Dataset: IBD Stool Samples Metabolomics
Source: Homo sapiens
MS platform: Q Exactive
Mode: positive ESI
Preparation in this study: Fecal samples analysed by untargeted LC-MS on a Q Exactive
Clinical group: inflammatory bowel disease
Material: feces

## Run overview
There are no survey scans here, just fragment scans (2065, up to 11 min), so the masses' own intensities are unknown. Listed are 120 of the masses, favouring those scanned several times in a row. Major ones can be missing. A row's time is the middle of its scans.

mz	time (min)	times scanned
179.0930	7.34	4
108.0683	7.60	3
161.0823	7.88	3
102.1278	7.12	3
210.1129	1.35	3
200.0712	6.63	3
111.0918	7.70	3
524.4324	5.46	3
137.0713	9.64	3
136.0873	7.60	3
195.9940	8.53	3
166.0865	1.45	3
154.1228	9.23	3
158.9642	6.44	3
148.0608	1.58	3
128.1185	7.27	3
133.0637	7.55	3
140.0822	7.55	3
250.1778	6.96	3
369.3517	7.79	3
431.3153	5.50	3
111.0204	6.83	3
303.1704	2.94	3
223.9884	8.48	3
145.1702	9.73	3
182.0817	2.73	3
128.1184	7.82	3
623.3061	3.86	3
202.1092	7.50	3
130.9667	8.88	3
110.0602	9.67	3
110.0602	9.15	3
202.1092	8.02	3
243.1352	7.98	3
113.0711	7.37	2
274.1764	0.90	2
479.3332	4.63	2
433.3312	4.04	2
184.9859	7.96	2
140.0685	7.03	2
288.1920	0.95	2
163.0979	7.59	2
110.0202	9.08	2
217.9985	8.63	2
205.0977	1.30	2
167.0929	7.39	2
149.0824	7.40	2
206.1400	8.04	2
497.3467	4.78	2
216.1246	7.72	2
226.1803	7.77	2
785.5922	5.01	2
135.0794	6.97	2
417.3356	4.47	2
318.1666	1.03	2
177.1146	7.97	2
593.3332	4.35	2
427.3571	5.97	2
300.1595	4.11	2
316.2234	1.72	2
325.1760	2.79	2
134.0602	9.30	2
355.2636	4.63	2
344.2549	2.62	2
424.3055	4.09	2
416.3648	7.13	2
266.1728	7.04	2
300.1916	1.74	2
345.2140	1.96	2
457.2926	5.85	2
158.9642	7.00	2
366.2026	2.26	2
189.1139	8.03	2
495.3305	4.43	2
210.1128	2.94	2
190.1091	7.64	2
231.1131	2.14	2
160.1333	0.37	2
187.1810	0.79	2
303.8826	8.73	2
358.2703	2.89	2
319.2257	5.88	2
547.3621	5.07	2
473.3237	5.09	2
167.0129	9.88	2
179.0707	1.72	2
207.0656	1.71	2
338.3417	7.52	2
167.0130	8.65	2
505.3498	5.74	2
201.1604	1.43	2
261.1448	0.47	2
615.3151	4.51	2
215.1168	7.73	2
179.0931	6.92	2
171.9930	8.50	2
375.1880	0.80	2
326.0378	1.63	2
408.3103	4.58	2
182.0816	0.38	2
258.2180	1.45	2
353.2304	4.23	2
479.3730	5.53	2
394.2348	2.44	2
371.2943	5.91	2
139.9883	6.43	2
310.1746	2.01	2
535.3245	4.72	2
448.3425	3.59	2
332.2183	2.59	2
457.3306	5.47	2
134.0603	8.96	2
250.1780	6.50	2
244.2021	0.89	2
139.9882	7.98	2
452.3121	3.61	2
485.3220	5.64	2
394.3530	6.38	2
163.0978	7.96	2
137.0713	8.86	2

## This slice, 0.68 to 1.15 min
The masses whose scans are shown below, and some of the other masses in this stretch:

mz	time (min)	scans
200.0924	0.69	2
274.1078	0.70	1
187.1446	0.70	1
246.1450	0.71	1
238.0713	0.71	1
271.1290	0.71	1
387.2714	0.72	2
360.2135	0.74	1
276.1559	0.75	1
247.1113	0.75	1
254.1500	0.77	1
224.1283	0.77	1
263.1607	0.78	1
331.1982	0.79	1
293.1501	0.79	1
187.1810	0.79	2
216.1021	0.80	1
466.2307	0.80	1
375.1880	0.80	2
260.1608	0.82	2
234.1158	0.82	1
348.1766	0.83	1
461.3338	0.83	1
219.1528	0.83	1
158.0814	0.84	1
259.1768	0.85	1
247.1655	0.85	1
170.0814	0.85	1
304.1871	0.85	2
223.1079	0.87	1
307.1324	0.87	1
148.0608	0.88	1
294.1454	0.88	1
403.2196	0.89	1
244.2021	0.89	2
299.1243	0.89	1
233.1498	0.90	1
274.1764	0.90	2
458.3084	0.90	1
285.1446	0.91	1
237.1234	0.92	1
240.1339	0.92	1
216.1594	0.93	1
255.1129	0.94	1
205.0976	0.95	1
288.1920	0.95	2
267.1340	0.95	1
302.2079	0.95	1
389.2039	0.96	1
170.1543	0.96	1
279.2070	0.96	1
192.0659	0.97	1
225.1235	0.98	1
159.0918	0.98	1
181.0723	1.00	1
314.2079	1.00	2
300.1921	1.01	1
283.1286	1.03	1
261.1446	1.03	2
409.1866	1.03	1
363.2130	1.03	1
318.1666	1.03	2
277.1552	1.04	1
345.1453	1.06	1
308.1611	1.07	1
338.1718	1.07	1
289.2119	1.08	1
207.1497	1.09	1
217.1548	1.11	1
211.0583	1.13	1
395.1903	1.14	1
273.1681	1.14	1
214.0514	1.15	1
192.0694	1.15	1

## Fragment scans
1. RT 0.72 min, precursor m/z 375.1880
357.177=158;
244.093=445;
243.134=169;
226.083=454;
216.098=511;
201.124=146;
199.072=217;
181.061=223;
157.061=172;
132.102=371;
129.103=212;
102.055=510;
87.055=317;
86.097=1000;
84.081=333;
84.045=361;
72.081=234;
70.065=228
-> Tentatively Asn-Glu-Ile, CCC(C)C(NC(=O)C(CCC(=O)O)NC(=O)C(N)CC(N)=O)C(=O)O or a related isomer (C15H26N4O7, [M+H]+). Likely class: Polypeptides.
Annotated peaks: m/z 70.065 C4H8N+ | m/z 72.081 C4H10N+ | m/z 84.045 C4H6NO+ | m/z 84.081 C5H10N+ | m/z 86.097 C5H12N+ | m/z 87.055 C3H7N2O+ | m/z 102.055 C4H8NO2+ | m/z 129.103 C6H13N2O+ | m/z 132.102 C6H14NO2+ | m/z 157.061 C6H9N2O3+ | m/z 181.061 C8H9N2O3+ (loss of C7H18N2O4) | m/z 199.072 C8H11N2O4+ (loss of C7H16N2O3) | m/z 201.124 C9H17N2O3+ (loss of C6H10N2O4) | m/z 216.098 C8H14N3O4+ (loss of C7H13NO3) | m/z 226.083 C9H12N3O4+ (loss of C6H15NO3) | m/z 243.134 C11H19N2O4+ (loss of C4H8N2O3) | m/z 244.093 C9H14N3O5+ (loss of C6H13NO2) | m/z 357.177 C15H25N4O6+ (loss of H2O)
Chance of each structure for C15H26N4O7 [M+H]+: Asn-Glu-Ile, CCC(C)C(NC(=O)C(CCC(=O)O)NC(=O)C(N)CC(N)=O)C(=O)O 0.34 | Asn-Glu-Leu, CC(C)CC(NC(=O)C(CCC(=O)O)NC(=O)C(N)CC(N)=O)C(=O)O 0.03 | not listed 0.63

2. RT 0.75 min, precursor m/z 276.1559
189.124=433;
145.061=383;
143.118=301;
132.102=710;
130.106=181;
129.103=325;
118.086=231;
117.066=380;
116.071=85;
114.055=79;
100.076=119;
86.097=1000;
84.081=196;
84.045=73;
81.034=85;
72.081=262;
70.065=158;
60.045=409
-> Ion C11H22N3O5+, likely [M+H]+ of C11H21N3O5; structure open. Likely class: Carboxylic acids and derivatives.
Annotated peaks: m/z 60.045 C2H6NO+ | m/z 70.065 C4H8N+ | m/z 72.081 C4H10N+ | m/z 81.034 C5H5O+ (loss of C6H17N3O4) | m/z 84.045 C4H6NO+ (loss of C7H16N2O4) | m/z 84.081 C5H10N+ (loss of C6H12N2O5) | m/z 86.097 C5H12N+ (loss of C6H10N2O5) | m/z 100.076 C5H10NO+ (loss of C6H12N2O4) | m/z 114.055 C5H8NO2+ (loss of C6H14N2O3) | m/z 116.071 C5H10NO2+ (loss of C6H12N2O3) | m/z 117.066 C4H9N2O2+ (loss of C7H13NO3) | m/z 118.086 C5H12NO2+ (loss of C6H10N2O3) | m/z 129.103 C6H13N2O+ (loss of C5H9NO4) | m/z 132.102 C6H14NO2+ (loss of C5H8N2O3) | m/z 143.118 C7H15N2O+ (loss of C4H7NO4) | m/z 145.061 C5H9N2O3+ (loss of C6H13NO2) | m/z 189.124 C8H17N2O3+ (loss of C3H5NO2)
Chance of each structure for C11H21N3O5 [M+H]+: Ser-Gly-Leu, CC(C)CC(NC(=O)CNC(=O)C(N)CO)C(=O)O 0.45 | Ser-Gly-Ile, CCC(C)C(NC(=O)CNC(=O)C(N)CO)C(=O)O 0.05 | not listed 0.50

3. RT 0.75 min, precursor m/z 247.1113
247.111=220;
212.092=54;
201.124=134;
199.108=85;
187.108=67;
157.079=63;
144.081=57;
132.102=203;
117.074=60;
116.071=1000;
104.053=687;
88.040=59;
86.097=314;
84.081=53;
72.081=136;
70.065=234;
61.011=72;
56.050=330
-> The ion is C10H19N2O3S+. Likely class: Carboxylic acids and derivatives.
Annotated peaks: m/z 56.050 C3H6N+ (loss of C7H13NO3S) | m/z 61.011 C2H5S+ (loss of C8H14N2O3) | m/z 70.065 C4H8N+ (loss of C6H11NO3S) | m/z 72.081 C4H10N+ (loss of C6H9NO3S) | m/z 84.081 C5H10N+ (loss of C5H9NO3S) | m/z 86.097 C5H12N+ (loss of C5H7NO3S) | m/z 88.040 C3H6NO2+ (loss of C7H13NOS) | m/z 104.053 C4H10NS+ (loss of C6H9NO3) | m/z 116.071 C5H10NO2+ (loss of C5H9NOS) | m/z 132.102 C6H14NO2+ (loss of C4H5NOS) | m/z 144.081 C10H10N+ | m/z 157.079 C7H13N2S+ (loss of C3H6O3) | m/z 187.108 C8H15N2O3+ (loss of C2H4S) | m/z 199.108 C9H15N2O3+ (loss of CH4S) | m/z 201.124 C9H17N2O3+ (loss of CH2S) | m/z 247.111 C10H19N2O3S+ (precursor)

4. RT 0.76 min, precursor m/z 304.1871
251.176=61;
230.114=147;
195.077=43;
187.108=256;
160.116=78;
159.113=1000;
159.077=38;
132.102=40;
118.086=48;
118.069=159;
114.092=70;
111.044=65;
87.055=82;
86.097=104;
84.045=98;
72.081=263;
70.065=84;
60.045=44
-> Tentatively Ser-Val-Val, CC(C)C(NC(=O)C(NC(=O)C(N)CO)C(C)C)C(=O)O or a related isomer (C13H25N3O5, [M+H]+).
Annotated peaks: m/z 60.045 C2H6NO+ | m/z 70.065 C4H8N+ | m/z 72.081 C4H10N+ | m/z 84.045 C4H6NO+ | m/z 86.097 C5H12N+ | m/z 87.055 C3H7N2O+ | m/z 111.044 C6H7O2+ (loss of C7H19N3O3) | m/z 114.092 C6H12NO+ (loss of C7H14N2O4) | m/z 118.086 C5H12NO2+ (loss of C8H14N2O3) | m/z 132.102 C6H14NO2+ (loss of C7H12N2O3) | m/z 159.113 C7H15N2O2+ (loss of C6H11NO3) | m/z 187.108 C8H15N2O3+ (loss of C5H11NO2) | m/z 230.114 C9H16N3O4+ (loss of C4H10O)

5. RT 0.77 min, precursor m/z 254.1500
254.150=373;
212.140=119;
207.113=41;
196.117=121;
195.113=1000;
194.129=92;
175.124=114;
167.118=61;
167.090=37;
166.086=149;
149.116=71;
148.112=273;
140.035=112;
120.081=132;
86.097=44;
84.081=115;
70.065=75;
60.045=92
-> Best ion formula, uncertain: C12H20N3O3+.
Annotated peaks: m/z 60.045 C2H6NO+ (loss of C10H14N2O2) | m/z 70.065 C4H8N+ (loss of C8H12N2O3) | m/z 84.081 C5H10N+ (loss of C7H10N2O3) | m/z 86.097 C5H12N+ (loss of C7H8N2O3) | m/z 120.081 C8H10N+ (loss of C4H10N2O3) | m/z 140.035 C6H6NO3+ (loss of C6H14N2) | m/z 148.112 C10H14N+ (loss of C2H6N2O3) | m/z 166.086 C9H12NO2+ (loss of C3H8N2O) | m/z 167.118 C9H15N2O+ (loss of C3H5NO2) | m/z 175.124 C11H15N2+ (loss of CH5NO3) | m/z 194.129 C10H16N3O+ (loss of C2H4O2) | m/z 195.113 C10H15N2O2+ (loss of C2H5NO) | m/z 207.113 C11H15N2O2+ (loss of CH5NO) | m/z 212.140 C10H18N3O2+ (loss of C2H2O) | m/z 254.150 C12H20N3O3+ (precursor)

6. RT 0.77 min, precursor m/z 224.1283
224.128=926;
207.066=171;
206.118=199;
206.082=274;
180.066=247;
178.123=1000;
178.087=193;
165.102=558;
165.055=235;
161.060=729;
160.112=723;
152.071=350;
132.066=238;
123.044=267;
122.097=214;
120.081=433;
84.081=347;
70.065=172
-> The ion is C12H18NO3+. Likely class: Carboxylic acids and derivatives.
Annotated peaks: m/z 70.065 C4H8N+ (loss of C8H10O3) | m/z 84.081 C5H10N+ (loss of C7H8O3) | m/z 120.081 C8H10N+ (loss of C4H8O3) | m/z 122.097 C8H12N+ (loss of C4H6O3) | m/z 123.044 C7H7O2+ (loss of C5H11NO) | m/z 132.066 C5H10NO3+ (loss of C7H8) | m/z 152.071 C8H10NO2+ (loss of C4H8O) | m/z 160.112 C11H14N+ (loss of CH2O2 + H2O) | m/z 161.060 C10H9O2+ | m/z 165.055 C9H9O3+ (loss of C3H9N) | m/z 178.087 C10H12NO2+ (loss of C2H6O) | m/z 178.123 C11H16NO+ (loss of CH2O2) | m/z 180.066 C9H10NO3+ (loss of C3H8) | m/z 206.118 C12H16NO2+ (loss of H2O) | m/z 224.128 C12H18NO3+ (precursor)

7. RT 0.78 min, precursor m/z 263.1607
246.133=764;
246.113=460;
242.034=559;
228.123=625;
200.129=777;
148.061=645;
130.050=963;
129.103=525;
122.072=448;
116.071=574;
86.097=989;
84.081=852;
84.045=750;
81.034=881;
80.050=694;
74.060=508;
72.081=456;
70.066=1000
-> Best ion formula, uncertain: C11H23N2O5+.
Annotated peaks: m/z 70.066 C4H8N+ (loss of C7H15NO5) | m/z 72.081 C4H10N+ (loss of C7H13NO5) | m/z 74.060 C3H8NO+ (loss of C8H15NO4) | m/z 80.050 C5H6N+ | m/z 81.034 C5H5O+ | m/z 84.045 C4H6NO+ (loss of C7H17NO4) | m/z 84.081 C5H10N+ (loss of C6H13NO5) | m/z 86.097 C5H12N+ (loss of C6H11NO5) | m/z 116.071 C5H10NO2+ (loss of C6H13NO3) | m/z 129.103 C6H13N2O+ (loss of C5H10O4) | m/z 130.050 C5H8NO3+ (loss of C6H15NO2) | m/z 148.061 C5H10NO4+ (loss of C6H13NO) | m/z 200.129 C10H18NO3+ (loss of CH5NO2) | m/z 228.123 C11H18NO4+ (loss of H2O + NH3) | m/z 246.133 C11H20NO5+ (loss of NH3)

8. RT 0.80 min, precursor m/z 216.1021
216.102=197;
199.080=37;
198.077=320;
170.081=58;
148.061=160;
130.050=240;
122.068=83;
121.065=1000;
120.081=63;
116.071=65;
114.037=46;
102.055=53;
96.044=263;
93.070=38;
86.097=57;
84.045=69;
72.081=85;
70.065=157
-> The ion is C13H14NO2+.
Annotated peaks: m/z 70.065 C4H8N+ (loss of C9H6O2) | m/z 84.045 C4H6NO+ (loss of C9H8O) | m/z 96.044 C5H6NO+ (loss of C8H8O) | m/z 102.055 C4H8NO2+ (loss of C9H6) | m/z 116.071 C5H10NO2+ (loss of C8H4) | m/z 120.081 C8H10N+ (loss of C5H4O2) | m/z 121.065 C8H9O+ (loss of C5H5NO) | m/z 216.102 C13H14NO2+ (precursor)

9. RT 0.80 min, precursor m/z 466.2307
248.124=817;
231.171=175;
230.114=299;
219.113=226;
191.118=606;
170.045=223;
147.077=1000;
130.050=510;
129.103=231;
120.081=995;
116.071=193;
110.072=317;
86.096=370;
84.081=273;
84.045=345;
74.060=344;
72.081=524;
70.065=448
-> Ion C21H32N5O7+, likely [M+H]+ of C21H31N5O7; structure open. Likely class: Polypeptides.
Annotated peaks: m/z 70.065 C4H8N+ | m/z 72.081 C4H10N+ | m/z 74.060 C3H8NO+ | m/z 84.045 C4H6NO+ | m/z 84.081 C5H10N+ | m/z 86.096 C5H12N+ | m/z 110.072 C5H8N3+ | m/z 116.071 C5H10NO2+ | m/z 120.081 C8H10N+ | m/z 129.103 C6H13N2O+ | m/z 130.050 C5H8NO3+ | m/z 147.077 C5H11N2O3+ | m/z 170.045 C7H8NO4+ | m/z 191.118 C11H15N2O+ | m/z 219.113 C12H15N2O2+ | m/z 230.114 C9H16N3O4+ | m/z 231.171 C11H23N2O3+ | m/z 248.124 C9H18N3O5+
Chance of each structure for C21H31N5O7 [M+H]+: CC(N)C(=O)NC(Cc1ccccc1)C(=O)NC(C(=O)NC(CCC(N)=O)C(=O)O)C(C)O (in silico) 0.09 | CC(NC(=O)C(N)Cc1ccccc1)C(=O)NC(C(=O)NC(CCC(N)=O)C(=O)O)C(C)O (in silico) 0.05 | not listed 0.86

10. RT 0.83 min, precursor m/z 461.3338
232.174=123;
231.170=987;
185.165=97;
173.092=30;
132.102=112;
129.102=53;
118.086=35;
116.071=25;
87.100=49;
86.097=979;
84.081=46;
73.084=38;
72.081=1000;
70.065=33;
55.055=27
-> The ion is C22H45N4O6+. Likely class: Carboxylic acids and derivatives.
Annotated peaks: m/z 72.081 C4H10N+ | m/z 84.081 C5H10N+ | m/z 86.097 C5H12N+ | m/z 129.102 C6H13N2O+ | m/z 132.102 C6H14NO2+ | m/z 185.165 C10H21N2O+ | m/z 231.170 C11H23N2O3+

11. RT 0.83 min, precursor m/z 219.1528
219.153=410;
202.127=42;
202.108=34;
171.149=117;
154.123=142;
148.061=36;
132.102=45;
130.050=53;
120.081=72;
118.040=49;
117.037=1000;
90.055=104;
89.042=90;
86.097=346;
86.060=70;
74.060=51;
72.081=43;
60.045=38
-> Tentatively N-(5-aminopentyl)-4-methylsulfanylbutanamide, CSCCCC(=O)NCCCCCN (C10H22N2OS, [M+H]+). Likely class: Carboximidic acids and derivatives.
Annotated peaks: m/z 72.081 C4H10N+ (loss of C6H13NOS) | m/z 74.060 C3H8NO+ (loss of C7H15NS) | m/z 86.060 C4H8NO+ (loss of C6H15NS) | m/z 86.097 C5H12N+ (loss of C5H11NOS) | m/z 89.042 C4H9S+ (loss of C6H14N2O) | m/z 117.037 C5H9OS+ (loss of C5H14N2) | m/z 120.081 C8H10N+ | m/z 154.123 C9H16NO+ | m/z 171.149 C9H19N2O+ (loss of CH4S) | m/z 202.127 C10H20NOS+ (loss of NH3) | m/z 219.153 C10H23N2OS+ (precursor)
Chance of each structure for C10H22N2OS [M+H]+: N-(5-aminopentyl)-4-methylsulfanylbutanamide, CSCCCC(=O)NCCCCCN 0.69 | not listed 0.31

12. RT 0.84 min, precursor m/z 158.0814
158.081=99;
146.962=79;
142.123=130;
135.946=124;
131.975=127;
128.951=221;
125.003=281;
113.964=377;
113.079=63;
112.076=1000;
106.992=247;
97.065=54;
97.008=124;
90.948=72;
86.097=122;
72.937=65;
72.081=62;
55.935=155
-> Ion C7H12NO3+, likely [M+H]+ of C7H11NO3; structure open. Some main peaks are unassigned, so the spectrum may be mixed.

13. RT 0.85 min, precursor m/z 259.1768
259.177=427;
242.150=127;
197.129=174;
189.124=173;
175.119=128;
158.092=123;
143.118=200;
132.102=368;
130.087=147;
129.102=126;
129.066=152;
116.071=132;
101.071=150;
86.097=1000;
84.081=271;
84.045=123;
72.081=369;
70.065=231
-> Ion C11H23N4O3+, likely [M+H]+ of C11H22N4O3; structure open. Likely class: Carboxylic acids and derivatives.
Annotated peaks: m/z 70.065 C4H8N+ (loss of C7H15N3O3) | m/z 72.081 C4H10N+ (loss of C7H13N3O3) | m/z 84.045 C4H6NO+ (loss of C7H17N3O2) | m/z 84.081 C5H10N+ (loss of C6H13N3O3) | m/z 86.097 C5H12N+ (loss of C6H11N3O3) | m/z 101.071 C4H9N2O+ (loss of C7H14N2O2) | m/z 116.071 C5H10NO2+ (loss of C6H13N3O) | m/z 129.066 C5H9N2O2+ (loss of C6H14N2O) | m/z 129.102 C6H13N2O+ (loss of C5H10N2O2) | m/z 130.087 C6H12NO2+ (loss of C5H11N3O) | m/z 132.102 C6H14NO2+ (loss of C5H9N3O) | m/z 143.118 C7H15N2O+ (loss of C4H8N2O2) | m/z 158.092 C6H12N3O2+ (loss of C5H11NO) | m/z 175.119 C6H15N4O2+ (loss of C5H8O) | m/z 189.124 C8H17N2O3+ (loss of C3H6N2) | m/z 197.129 C10H17N2O2+ (loss of CH6N2O) | m/z 242.150 C11H20N3O3+ (loss of NH3) | m/z 259.177 C11H23N4O3+ (precursor)

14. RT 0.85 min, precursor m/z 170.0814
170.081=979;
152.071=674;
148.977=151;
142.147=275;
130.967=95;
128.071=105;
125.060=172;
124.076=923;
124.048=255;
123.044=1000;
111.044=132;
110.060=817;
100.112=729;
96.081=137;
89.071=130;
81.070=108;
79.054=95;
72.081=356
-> Ion C8H12NO3+, likely [M+H]+ of C8H11NO3; structure open.
Annotated peaks: m/z 72.081 C4H10N+ (loss of C4H2O3) | m/z 79.054 C6H7+ (loss of C2H5NO3) | m/z 81.070 C6H9+ (loss of C2H3NO3) | m/z 96.081 C6H10N+ (loss of C2H2O3) | m/z 110.060 C6H8NO+ (loss of C2H4O2) | m/z 111.044 C6H7O2+ (loss of C2H5NO) | m/z 123.044 C7H7O2+ (loss of CH5NO) | m/z 124.076 C7H10NO+ (loss of CH2O2) | m/z 125.060 C7H9O2+ (loss of CH3NO) | m/z 128.071 C6H10NO2+ (loss of C2H2O) | m/z 152.071 C8H10NO2+ (loss of H2O) | m/z 170.081 C8H12NO3+ (precursor)

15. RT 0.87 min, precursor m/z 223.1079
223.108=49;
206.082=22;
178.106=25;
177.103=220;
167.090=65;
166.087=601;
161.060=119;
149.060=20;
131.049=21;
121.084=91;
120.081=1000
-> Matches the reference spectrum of Glycyl-L-phenylalanine. Formula C11H14N2O3, ion [M+H]+, structure NCC(=O)NC(Cc1ccccc1)C(=O)O.
Annotated peaks: m/z 120.081 C8H10N+ phenylalanine immonium | m/z 131.049 C9H7O+ (loss of C2H8N2O2) | m/z 149.060 C9H9O2+ from *C(Cc1ccccc1)C(=O)O | m/z 166.087 C9H12NO2+ from *NC(Cc1ccccc1)C(=O)O | m/z 177.103 C10H13N2O+ (loss of CH2O2) | m/z 223.108 C11H15N2O3+ (precursor)

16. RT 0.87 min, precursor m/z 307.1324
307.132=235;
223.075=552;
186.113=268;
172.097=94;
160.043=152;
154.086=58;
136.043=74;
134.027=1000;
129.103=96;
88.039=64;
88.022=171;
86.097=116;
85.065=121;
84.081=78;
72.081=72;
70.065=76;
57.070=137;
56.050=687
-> Level 3: C12H22N2O5S | [M+H]+ | C(=O)(O)C(CCSCC(N)C(=O)O)NC(=O)CCCC or isomer.
Annotated peaks: m/z 56.050 C3H6N+ | m/z 57.070 C4H9+ | m/z 70.065 C4H8N+ | m/z 72.081 C4H10N+ | m/z 84.081 C5H10N+ | m/z 85.065 C5H9O+ | m/z 86.097 C5H12N+ | m/z 88.022 C3H6NS+ | m/z 88.039 C3H6NO2+ | m/z 129.103 C6H13N2O+ (loss of C6H10O4S) | m/z 134.027 C4H8NO2S+ (loss of C8H15NO3) | m/z 136.043 C4H10NO2S+ (loss of C8H13NO3) | m/z 154.086 C8H12NO2+ (loss of C4H11NO3S) | m/z 160.043 C6H10NO2S+ (loss of C6H13NO3) | m/z 172.097 C8H14NO3+ (loss of C4H9NO2S) | m/z 186.113 C9H16NO3+ (loss of C3H7NO2S) | m/z 223.075 C7H15N2O4S+ (loss of C5H8O) | m/z 307.132 C12H23N2O5S+ (precursor)

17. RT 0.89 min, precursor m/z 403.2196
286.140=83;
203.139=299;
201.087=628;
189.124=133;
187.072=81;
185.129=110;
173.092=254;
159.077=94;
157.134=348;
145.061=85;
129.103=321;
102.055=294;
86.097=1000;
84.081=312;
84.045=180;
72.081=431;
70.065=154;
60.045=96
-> Ion C17H31N4O7+, likely [M+H]+ of C17H30N4O7; structure open.
Annotated peaks: m/z 60.045 C2H6NO+ | m/z 70.065 C4H8N+ | m/z 72.081 C4H10N+ | m/z 84.045 C4H6NO+ | m/z 84.081 C5H10N+ | m/z 86.097 C5H12N+ | m/z 102.055 C4H8NO2+ | m/z 129.103 C6H13N2O+ | m/z 145.061 C5H9N2O3+ | m/z 157.134 C8H17N2O+ | m/z 159.077 C6H11N2O3+ | m/z 173.092 C7H13N2O3+ | m/z 185.129 C9H17N2O2+ | m/z 187.072 C7H11N2O4+ | m/z 189.124 C8H17N2O3+ | m/z 201.087 C8H13N2O4+ | m/z 203.139 C9H19N2O3+ | m/z 286.140 C12H20N3O5+ (loss of C5H11NO2)

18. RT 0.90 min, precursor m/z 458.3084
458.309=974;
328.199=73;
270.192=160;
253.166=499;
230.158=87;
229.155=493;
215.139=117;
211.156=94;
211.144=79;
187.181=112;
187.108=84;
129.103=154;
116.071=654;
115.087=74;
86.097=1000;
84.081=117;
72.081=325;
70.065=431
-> Low-mass fragments fit 129.103 C6H13N2O+, 116.071 C5H10NO2+, 115.087 C5H11N2O+, 86.097 C5H12N+, 84.081 C5H10N+, 72.081 C4H10N+, 70.065 C4H8N+. Possible markers: 86.097 (leucine or isoleucine immonium), 70.065 (proline immonium).

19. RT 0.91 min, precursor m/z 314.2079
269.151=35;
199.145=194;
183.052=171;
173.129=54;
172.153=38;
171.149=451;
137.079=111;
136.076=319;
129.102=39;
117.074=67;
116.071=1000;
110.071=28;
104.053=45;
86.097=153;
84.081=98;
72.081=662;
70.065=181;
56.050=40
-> Tentatively Val-Val-Pro, CC(C)C(N)C(=O)NC(C(=O)N1CCCC1C(=O)O)C(C)C or a related isomer (C15H27N3O4, [M+H]+). Likely class: Carboxylic acids and derivatives.
Annotated peaks: m/z 70.065 C4H8N+ | m/z 72.081 C4H10N+ | m/z 84.081 C5H10N+ | m/z 86.097 C5H12N+ | m/z 116.071 C5H10NO2+ (loss of C10H18N2O2) | m/z 136.076 C8H10NO+ (loss of C7H18N2O3) | m/z 171.149 C9H19N2O+ (loss of C6H9NO3) | m/z 173.129 C8H17N2O2+ (loss of C7H11NO2) | m/z 199.145 C10H19N2O2+ (loss of C5H9NO2)

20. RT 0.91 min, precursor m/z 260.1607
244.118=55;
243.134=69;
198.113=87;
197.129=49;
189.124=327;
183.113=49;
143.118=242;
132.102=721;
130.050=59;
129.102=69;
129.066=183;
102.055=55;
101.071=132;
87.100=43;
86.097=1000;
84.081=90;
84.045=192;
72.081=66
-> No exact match. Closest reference: Gly-Ile, CCC(C)C(NC(=O)CN)C(=O)O ([M+H]+ 189.1234), shifted by +71.0371 (+C3H5NO). Ion C11H22N3O4+, neutral C11H21N3O4. The formula is firmer than the structure.
Annotated peaks: m/z 72.081 C4H10N+ (loss of C7H12N2O4) | m/z 84.045 C4H6NO+ (loss of C7H16N2O3) | m/z 84.081 C5H10N+ (loss of C6H12N2O4) | m/z 86.097 C5H12N+ (loss of C6H10N2O4) | m/z 102.055 C4H8NO2+ (loss of C7H14N2O2) | m/z 129.102 C6H13N2O+ (loss of C5H9NO3) | m/z 130.050 C5H8NO3+ (loss of C6H14N2O) | m/z 132.102 C6H14NO2+ (loss of C5H8N2O2) | m/z 143.118 C7H15N2O+ (loss of C4H7NO3) | m/z 189.124 C8H17N2O3+ (loss of C3H5NO) | m/z 197.129 C10H17N2O2+ (loss of CH5NO2) | m/z 243.134 C11H19N2O4+ (loss of NH3)

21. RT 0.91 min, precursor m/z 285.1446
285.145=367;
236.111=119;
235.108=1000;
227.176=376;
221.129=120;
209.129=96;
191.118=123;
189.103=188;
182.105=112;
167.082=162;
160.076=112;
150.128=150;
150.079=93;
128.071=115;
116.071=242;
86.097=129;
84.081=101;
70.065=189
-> Ion C13H21N2O5+, likely [M+H]+ of C13H20N2O5; structure open.
Annotated peaks: m/z 70.065 C4H8N+ | m/z 84.081 C5H10N+ | m/z 86.097 C5H12N+ (loss of C8H9NO5) | m/z 116.071 C5H10NO2+ (loss of C8H11NO3) | m/z 128.071 C6H10NO2+ (loss of C7H11NO3) | m/z 150.128 C10H16N+ (loss of C3H5NO5) | m/z 160.076 C10H10NO+ | m/z 167.082 C8H11N2O2+ (loss of C5H10O3) | m/z 182.105 C9H14N2O2+• | m/z 189.103 C11H13N2O+ | m/z 191.118 C11H15N2O+ (loss of C2H6O4) | m/z 209.129 C11H17N2O2+ (loss of C2H4O3) | m/z 221.129 C12H17N2O2+ (loss of CH2O2 + H2O) | m/z 235.108 C12H15N2O3+ | m/z 285.145 C13H21N2O5+ (precursor)

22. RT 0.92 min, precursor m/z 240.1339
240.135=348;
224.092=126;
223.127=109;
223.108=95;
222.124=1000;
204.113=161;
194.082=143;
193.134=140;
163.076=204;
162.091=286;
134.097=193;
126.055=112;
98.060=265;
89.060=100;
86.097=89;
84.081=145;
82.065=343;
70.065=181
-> Elutes with scan 15, and together they fit one molecule, C11H14N2O3, as [M+H]+ there and [M+NH4]+ here. That would make the ion C11H18N3O3+.
Annotated peaks: m/z 70.065 C4H8N+ (loss of C7H10N2O3) | m/z 82.065 C5H8N+ (loss of C6H10N2O3) | m/z 84.081 C5H10N+ (loss of C6H8N2O3) | m/z 86.097 C5H12N+ (loss of C6H6N2O3) | m/z 98.060 C5H8NO+ (loss of C6H10N2O2) | m/z 126.055 C6H8NO2+ (loss of C5H10N2O) | m/z 134.097 C9H12N+ (loss of C2H6N2O3) | m/z 162.091 C10H12NO+ (loss of CH6N2O2) | m/z 163.076 C10H11O2+ (loss of CH7N3O) | m/z 194.082 C10H12NO3+ (loss of CH6N2) | m/z 204.113 C11H14N3O+ (loss of 2 H2O) | m/z 222.124 C11H16N3O2+ (loss of H2O) | m/z 223.108 C11H15N2O3+ (loss of NH3) | m/z 240.135 C11H18N3O3+ (precursor)
Chance of each structure for C11H17N3O3 [M+H]+: CC12CC3CNC(=N)NC3(C)C(O)(CC1=O)O2 0.25 | CC12CC3C4NC(=N)NC3(C)C(O)(CC1O4)O2 0.11 | not listed 0.64

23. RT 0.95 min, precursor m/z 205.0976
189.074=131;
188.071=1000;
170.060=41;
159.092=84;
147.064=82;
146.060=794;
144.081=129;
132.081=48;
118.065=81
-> [M+H]+, C11H12N2O2, NC(Cc1c[nH]c2ccccc12)C(=O)O, Tryptophan [level 2] Could also be O=C(O)CNCc1c[nH]c2ccccc12. Class: Organoheterocyclic compounds / Indoles and derivatives.
Annotated peaks: m/z 118.065 C8H8N+ (loss of C3H5NO2) | m/z 132.081 C9H10N+ (loss of C2H3NO2) | m/z 144.081 C10H10N+ (loss of CH3NO2) | m/z 146.060 C9H8NO+ (loss of C2H5NO) | m/z 159.092 C10H11N2+ (loss of CH2O2) | m/z 170.060 C11H8NO+ (loss of H2O + NH3) | m/z 188.071 C11H10NO2+ (loss of NH3)

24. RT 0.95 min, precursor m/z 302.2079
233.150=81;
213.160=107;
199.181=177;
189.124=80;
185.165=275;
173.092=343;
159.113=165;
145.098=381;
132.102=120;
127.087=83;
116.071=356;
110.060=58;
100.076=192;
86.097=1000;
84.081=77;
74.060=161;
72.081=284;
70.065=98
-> Tentatively Val-Ala-Ile, CCC(C)C(NC(=O)C(C)NC(=O)C(N)C(C)C)C(=O)O or a related isomer (C14H27N3O4, [M+H]+). Likely class: Polypeptides.
Annotated peaks: m/z 70.065 C4H8N+ | m/z 72.081 C4H10N+ | m/z 74.060 C3H8NO+ | m/z 84.081 C5H10N+ | m/z 86.097 C5H12N+ | m/z 100.076 C5H10NO+ | m/z 110.060 C6H8NO+ (loss of C8H20N2O3) | m/z 116.071 C5H10NO2+ (loss of C9H18N2O2) | m/z 127.087 C6H11N2O+ (loss of C8H17NO3) | m/z 132.102 C6H14NO2+ (loss of C8H14N2O2) | m/z 145.098 C6H13N2O2+ (loss of C8H15NO2) | m/z 159.113 C7H15N2O2+ (loss of C7H13NO2) | m/z 173.092 C7H13N2O3+ (loss of C7H15NO) | m/z 185.165 C10H21N2O+ (loss of C4H7NO3) | m/z 189.124 C8H17N2O3+ (loss of C6H11NO) | m/z 199.181 C11H23N2O+ (loss of C3H5NO3) | m/z 213.160 C11H21N2O2+ (loss of C3H7NO2) | m/z 233.150 C10H21N2O4+ (loss of C4H7N)

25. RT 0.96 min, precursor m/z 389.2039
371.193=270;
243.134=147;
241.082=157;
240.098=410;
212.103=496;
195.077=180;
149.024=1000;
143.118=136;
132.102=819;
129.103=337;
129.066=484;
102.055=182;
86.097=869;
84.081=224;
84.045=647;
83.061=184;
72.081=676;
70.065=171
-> Ion C16H29N4O7+, likely [M+H]+ of C16H28N4O7; structure open.
Annotated peaks: m/z 70.065 C4H8N+ | m/z 72.081 C4H10N+ | m/z 83.061 C4H7N2+ | m/z 84.045 C4H6NO+ | m/z 84.081 C5H10N+ | m/z 86.097 C5H12N+ | m/z 102.055 C4H8NO2+ | m/z 129.066 C5H9N2O2+ | m/z 129.103 C6H13N2O+ | m/z 132.102 C6H14NO2+ | m/z 143.118 C7H15N2O+ | m/z 149.024 C8H5O3+ | m/z 195.077 C9H11N2O3+ (loss of C7H18N2O4) | m/z 212.103 C9H14N3O3+ (loss of C7H15NO4) | m/z 240.098 C10H14N3O4+ (loss of C6H15NO3) | m/z 241.082 C10H13N2O5+ (loss of C6H16N2O2) | m/z 243.134 C11H19N2O4+ (loss of C5H10N2O3) | m/z 371.193 C16H27N4O6+ (loss of H2O)
Chance of each structure for C16H28N4O7 [M+H]+: Glu-Gln-Leu, CC(C)CC(NC(=O)C(CCC(N)=O)NC(=O)C(N)CCC(=O)O)C(=O)O 0.18 | Gln-Glu-Leu, CC(C)CC(NC(=O)C(CCC(=O)O)NC(=O)C(N)CCC(N)=O)C(=O)O 0.06 | Glu-Gln-Ile, CCC(C)C(NC(=O)C(CCC(N)=O)NC(=O)C(N)CCC(=O)O)C(=O)O 0.04 | not listed 0.72

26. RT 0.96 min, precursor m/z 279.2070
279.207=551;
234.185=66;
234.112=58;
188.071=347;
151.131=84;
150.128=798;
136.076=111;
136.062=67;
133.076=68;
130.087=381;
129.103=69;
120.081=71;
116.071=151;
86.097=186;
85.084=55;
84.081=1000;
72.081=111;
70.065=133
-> The ion is C16H27N2O2+. Likely class: Carboxylic acids and derivatives.
Annotated peaks: m/z 70.065 C4H8N+ | m/z 72.081 C4H10N+ | m/z 84.081 C5H10N+ (loss of C11H17NO2) | m/z 86.097 C5H12N+ (loss of C11H15NO2) | m/z 116.071 C5H10NO2+ (loss of C11H17N) | m/z 120.081 C8H10N+ (loss of C8H17NO2) | m/z 129.103 C6H13N2O+ (loss of C10H14O) | m/z 130.087 C6H12NO2+ (loss of C10H15N) | m/z 133.076 C8H9N2+ (loss of C8H18O2) | m/z 136.076 C8H10NO+ (loss of C8H17NO) | m/z 150.128 C10H16N+ (loss of C6H11NO2) | m/z 234.185 C15H24NO+ (loss of CH3NO) | m/z 279.207 C16H27N2O2+ (precursor)

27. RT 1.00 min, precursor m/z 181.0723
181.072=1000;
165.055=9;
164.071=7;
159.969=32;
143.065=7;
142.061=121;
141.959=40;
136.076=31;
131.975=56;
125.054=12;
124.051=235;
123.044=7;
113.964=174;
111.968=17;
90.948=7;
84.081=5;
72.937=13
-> [M+H]+ of C7H8N4O2, probably Theophylline, Cn1c(=O)c2[nH]cnc2n(C)c1=O. Likely class: Imidazopyrimidines.
Annotated peaks: m/z 124.051 C5H6N3O+ (loss of C2H3NO) | m/z 142.061 C5H8N3O2+ (loss of C2HN) | m/z 181.072 C7H9N4O2+ (precursor)
Chance of each structure for C7H8N4O2 [M+H]+: Theophylline, Cn1c(=O)c2[nH]cnc2n(C)c1=O 0.85 | Paraxanthine, Cn1c(O)nc2ncn(C)c2c1=O 0.07 | not listed 0.08

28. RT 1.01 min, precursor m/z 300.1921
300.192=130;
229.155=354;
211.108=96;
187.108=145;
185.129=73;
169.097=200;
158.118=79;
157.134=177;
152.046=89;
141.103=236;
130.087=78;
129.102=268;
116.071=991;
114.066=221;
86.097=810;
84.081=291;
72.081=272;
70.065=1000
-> Ion C14H26N3O4+, likely [M+H]+ of C14H25N3O4; structure open. Likely class: Carboxylic acids and derivatives.
Annotated peaks: m/z 70.065 C4H8N+ | m/z 72.081 C4H10N+ | m/z 84.081 C5H10N+ | m/z 86.097 C5H12N+ | m/z 114.066 C4H8N3O+ (loss of C10H18O3) | m/z 116.071 C5H10NO2+ (loss of C9H16N2O2) | m/z 129.102 C6H13N2O+ (loss of C8H13NO3) | m/z 130.087 C6H12NO2+ (loss of C8H14N2O2) | m/z 141.103 C7H13N2O+ (loss of C7H13NO3) | m/z 152.046 C6H6N3O2+ | m/z 157.134 C8H17N2O+ (loss of C6H9NO3) | m/z 158.118 C8H16NO2+ (loss of C6H10N2O2) | m/z 169.097 C8H13N2O2+ (loss of C6H13NO2) | m/z 185.129 C9H17N2O2+ (loss of C5H9NO2) | m/z 187.108 C8H15N2O3+ (loss of C6H11NO) | m/z 211.108 C10H15N2O3+ (loss of C4H11NO) | m/z 229.155 C11H21N2O3+ (loss of C3H5NO) | m/z 300.192 C14H26N3O4+ (precursor)
Chance of each structure for C14H25N3O4 [M+H]+: Ala-Ile-Pro, CCC(C)C(NC(=O)C(C)N)C(=O)N1CCCC1C(=O)O 0.50 | Ala-Leu-Pro, CC(C)CC(NC(=O)C(C)N)C(=O)N1CCCC1C(=O)O 0.04 | Leu-Ala-Pro, CC(C)CC(N)C(=O)NC(C)C(=O)N1CCCC1C(=O)O 0.03 | not listed 0.43

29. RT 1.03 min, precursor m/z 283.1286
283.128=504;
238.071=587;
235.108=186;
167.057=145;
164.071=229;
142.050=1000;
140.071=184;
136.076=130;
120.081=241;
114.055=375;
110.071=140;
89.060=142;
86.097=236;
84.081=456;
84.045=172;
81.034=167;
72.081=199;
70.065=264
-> The ion is C13H19N2O5+.
Annotated peaks: m/z 70.065 C4H8N+ | m/z 72.081 C4H10N+ | m/z 81.034 C5H5O+ | m/z 84.045 C4H6NO+ (loss of C9H13NO4) | m/z 84.081 C5H10N+ (loss of C8H9NO5) | m/z 86.097 C5H12N+ (loss of C8H7NO5) | m/z 89.060 C4H9O2+ (loss of C9H10N2O3) | m/z 114.055 C5H8NO2+ (loss of C8H11NO3) | m/z 120.081 C8H10N+ (loss of C5H9NO5) | m/z 136.076 C8H10NO+ (loss of C5H9NO4) | m/z 140.071 C7H10NO2+ (loss of C6H9NO3) | m/z 142.050 C6H8NO3+ (loss of C7H11NO2) | m/z 164.071 C9H10NO2+ (loss of C4H9NO3) | m/z 235.108 C12H15N2O3+ (loss of CH4O2) | m/z 238.071 C11H12NO5+ (loss of C2H7N) | m/z 283.128 C13H19N2O5+ (precursor)

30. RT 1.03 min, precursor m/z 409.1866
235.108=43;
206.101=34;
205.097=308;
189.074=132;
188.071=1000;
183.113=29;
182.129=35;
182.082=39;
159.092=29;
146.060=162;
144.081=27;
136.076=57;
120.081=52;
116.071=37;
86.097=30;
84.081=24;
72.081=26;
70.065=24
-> Elutes with scan 23, and the two masses fit one molecule, C11H12N2O2, as [M+H]+ there and [2M+H]+ here. So this ion is probably C22H25N4O4+.
Annotated peaks: m/z 120.081 C8H10N+ | m/z 136.076 C8H10NO+ | m/z 146.060 C9H8NO+ | m/z 188.071 C11H10NO2+ | m/z 205.097 C11H13N2O2+ | m/z 235.108 C12H15N2O3+ (loss of C10H10N2O)

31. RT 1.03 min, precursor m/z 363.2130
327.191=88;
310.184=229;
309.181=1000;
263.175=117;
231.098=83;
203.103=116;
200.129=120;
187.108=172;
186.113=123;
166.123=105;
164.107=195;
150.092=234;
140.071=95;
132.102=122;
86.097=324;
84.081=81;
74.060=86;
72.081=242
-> Ion C16H31N2O7+, likely [M+H]+ of C16H30N2O7; structure open.
Annotated peaks: m/z 72.081 C4H10N+ | m/z 74.060 C3H8NO+ | m/z 84.081 C5H10N+ | m/z 86.097 C5H12N+ | m/z 132.102 C6H14NO2+ | m/z 140.071 C7H10NO2+ | m/z 150.092 C9H12NO+ | m/z 164.107 C10H14NO+ | m/z 166.123 C10H16NO+ (loss of C6H15NO6) | m/z 186.113 C9H16NO3+ (loss of C7H15NO4) | m/z 187.108 C8H15N2O3+ (loss of C8H16O4) | m/z 200.129 C10H18NO3+ (loss of C6H13NO4) | m/z 203.103 C8H15N2O4+ (loss of C8H16O3) | m/z 231.098 C9H15N2O5+ (loss of C7H16O2) | m/z 263.175 C15H23N2O2+ | m/z 309.181 C16H25N2O4+ (loss of 3 H2O) | m/z 327.191 C16H27N2O5+ (loss of 2 H2O)

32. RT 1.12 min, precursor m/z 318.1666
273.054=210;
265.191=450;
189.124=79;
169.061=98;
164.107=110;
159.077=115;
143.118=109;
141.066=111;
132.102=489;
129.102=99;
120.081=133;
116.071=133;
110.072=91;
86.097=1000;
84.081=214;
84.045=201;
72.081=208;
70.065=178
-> Low-mass fragments fit 169.061 C7H9N2O3+, 164.107 C10H14NO+, 159.077 C6H11N2O3+, 143.118 C7H15N2O+, 141.066 C6H9N2O2+, 132.102 C6H14NO2+, 129.102 C6H13N2O+, 120.081 C8H10N+, 116.071 C5H10NO2+, 110.072 C5H8N3+, 86.097 C5H12N+, 84.081 C5H10N+, 84.045 C4H6NO+, 72.081 C4H10N+, 70.065 C4H8N+. Possible markers: 86.097 (leucine or isoleucine immonium), 84.081 (lysine or pipecolate immonium), 84.045 (glutamate or glutamine fragment).

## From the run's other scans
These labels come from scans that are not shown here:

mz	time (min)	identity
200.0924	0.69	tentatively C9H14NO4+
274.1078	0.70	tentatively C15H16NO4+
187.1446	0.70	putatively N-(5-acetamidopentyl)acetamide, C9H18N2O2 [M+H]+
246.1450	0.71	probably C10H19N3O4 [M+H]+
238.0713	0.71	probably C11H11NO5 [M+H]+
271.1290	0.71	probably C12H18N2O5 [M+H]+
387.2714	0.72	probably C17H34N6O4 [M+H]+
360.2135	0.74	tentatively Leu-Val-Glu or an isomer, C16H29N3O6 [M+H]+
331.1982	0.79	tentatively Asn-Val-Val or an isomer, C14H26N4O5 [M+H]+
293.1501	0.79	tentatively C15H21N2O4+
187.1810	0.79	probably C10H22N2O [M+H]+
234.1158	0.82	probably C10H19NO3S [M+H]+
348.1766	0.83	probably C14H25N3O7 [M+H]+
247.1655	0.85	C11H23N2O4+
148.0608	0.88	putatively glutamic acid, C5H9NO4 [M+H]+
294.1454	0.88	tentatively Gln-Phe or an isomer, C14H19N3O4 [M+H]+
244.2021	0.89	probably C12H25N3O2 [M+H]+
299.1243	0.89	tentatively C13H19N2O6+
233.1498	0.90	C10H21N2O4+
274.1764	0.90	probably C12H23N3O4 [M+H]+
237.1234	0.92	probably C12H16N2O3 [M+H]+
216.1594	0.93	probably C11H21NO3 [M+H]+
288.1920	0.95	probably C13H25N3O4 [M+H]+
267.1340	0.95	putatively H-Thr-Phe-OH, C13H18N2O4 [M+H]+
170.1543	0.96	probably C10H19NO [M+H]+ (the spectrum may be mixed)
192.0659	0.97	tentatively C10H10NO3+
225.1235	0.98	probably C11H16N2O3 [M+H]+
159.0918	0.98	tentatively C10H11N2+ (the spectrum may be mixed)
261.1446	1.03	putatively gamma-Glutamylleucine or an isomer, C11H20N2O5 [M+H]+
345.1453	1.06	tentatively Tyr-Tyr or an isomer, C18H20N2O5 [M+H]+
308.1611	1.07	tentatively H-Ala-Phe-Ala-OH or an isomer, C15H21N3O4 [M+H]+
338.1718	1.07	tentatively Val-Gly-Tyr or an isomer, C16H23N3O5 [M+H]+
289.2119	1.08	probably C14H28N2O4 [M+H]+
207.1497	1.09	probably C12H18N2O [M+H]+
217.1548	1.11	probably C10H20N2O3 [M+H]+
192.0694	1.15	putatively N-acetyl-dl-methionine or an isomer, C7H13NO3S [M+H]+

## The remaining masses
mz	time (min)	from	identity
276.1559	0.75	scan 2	probably C11H21N3O5 [M+H]+
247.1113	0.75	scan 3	C10H19N2O3S+
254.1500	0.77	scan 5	tentatively C12H20N3O3+
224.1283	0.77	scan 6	C12H18NO3+
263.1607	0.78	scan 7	tentatively C11H23N2O5+
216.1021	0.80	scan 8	C13H14NO2+
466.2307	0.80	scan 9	probably C21H31N5O7 [M+H]+
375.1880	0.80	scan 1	tentatively Asn-Glu-Ile or an isomer, C15H26N4O7 [M+H]+
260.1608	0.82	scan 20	probably C11H21N3O4 [M+H]+
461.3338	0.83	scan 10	C22H45N4O6+
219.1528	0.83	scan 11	tentatively N-(5-aminopentyl)-4-methylsulfanylbutanamide, C10H22N2OS [M+H]+
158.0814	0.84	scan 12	probably C7H11NO3 [M+H]+ (the spectrum may be mixed)
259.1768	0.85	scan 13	probably C11H22N4O3 [M+H]+
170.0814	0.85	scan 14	probably C8H11NO3 [M+H]+
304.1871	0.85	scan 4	tentatively Ser-Val-Val or an isomer, C13H25N3O5 [M+H]+
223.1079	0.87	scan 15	putatively Glycyl-L-phenylalanine, C11H14N2O3 [M+H]+
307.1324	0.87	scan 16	tentatively CCCCC(=O)NC(CCSCC(N)C(=O)O)C(=O)O or an isomer, C12H22N2O5S [M+H]+
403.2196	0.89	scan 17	probably C17H30N4O7 [M+H]+
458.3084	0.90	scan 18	unknown
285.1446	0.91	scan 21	probably C13H20N2O5 [M+H]+
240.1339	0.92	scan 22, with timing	probably [M+NH4]+ of the molecule that gives 223.1079 (putatively Glycyl-L-phenylalanine)
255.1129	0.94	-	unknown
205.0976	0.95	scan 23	putatively Tryptophan or an isomer, C11H12N2O2 [M+H]+
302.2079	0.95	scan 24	tentatively Val-Ala-Ile or an isomer, C14H27N3O4 [M+H]+
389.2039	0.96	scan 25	probably C16H28N4O7 [M+H]+
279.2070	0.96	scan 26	C16H27N2O2+
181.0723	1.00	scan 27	likely Theophylline, C7H8N4O2 [M+H]+
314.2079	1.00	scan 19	tentatively Val-Val-Pro or an isomer, C15H27N3O4 [M+H]+
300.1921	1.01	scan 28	probably C14H25N3O4 [M+H]+
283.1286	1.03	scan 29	C13H19N2O5+
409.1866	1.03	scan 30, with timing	probably [2M+H]+ of the molecule that gives 205.0976 (putatively Tryptophan or an isomer)
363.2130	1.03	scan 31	probably C16H30N2O7 [M+H]+
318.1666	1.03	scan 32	unknown
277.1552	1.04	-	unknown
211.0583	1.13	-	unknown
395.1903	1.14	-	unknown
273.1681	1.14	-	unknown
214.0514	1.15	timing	probably [M+Na]+ of the molecule that gives 192.0694 (putatively N-acetyl-dl-methionine or an isomer)

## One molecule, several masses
- At 0.87 min, 2 masses probably come from one molecule, putatively Glycyl-L-phenylalanine (C11H14N2O3): 223.1079 [M+H]+ and 240.1339 [M+NH4]+.
- At 0.95 min, 2 masses probably come from one molecule, putatively Tryptophan or an isomer (C11H12N2O2): 205.0976 [M+H]+ and 409.1866 [2M+H]+.
- At 1.15 min, 2 masses probably come from one molecule, putatively N-acetyl-dl-methionine or an isomer (C7H13NO3S): 192.0694 [M+H]+ and 214.0514 [M+Na]+.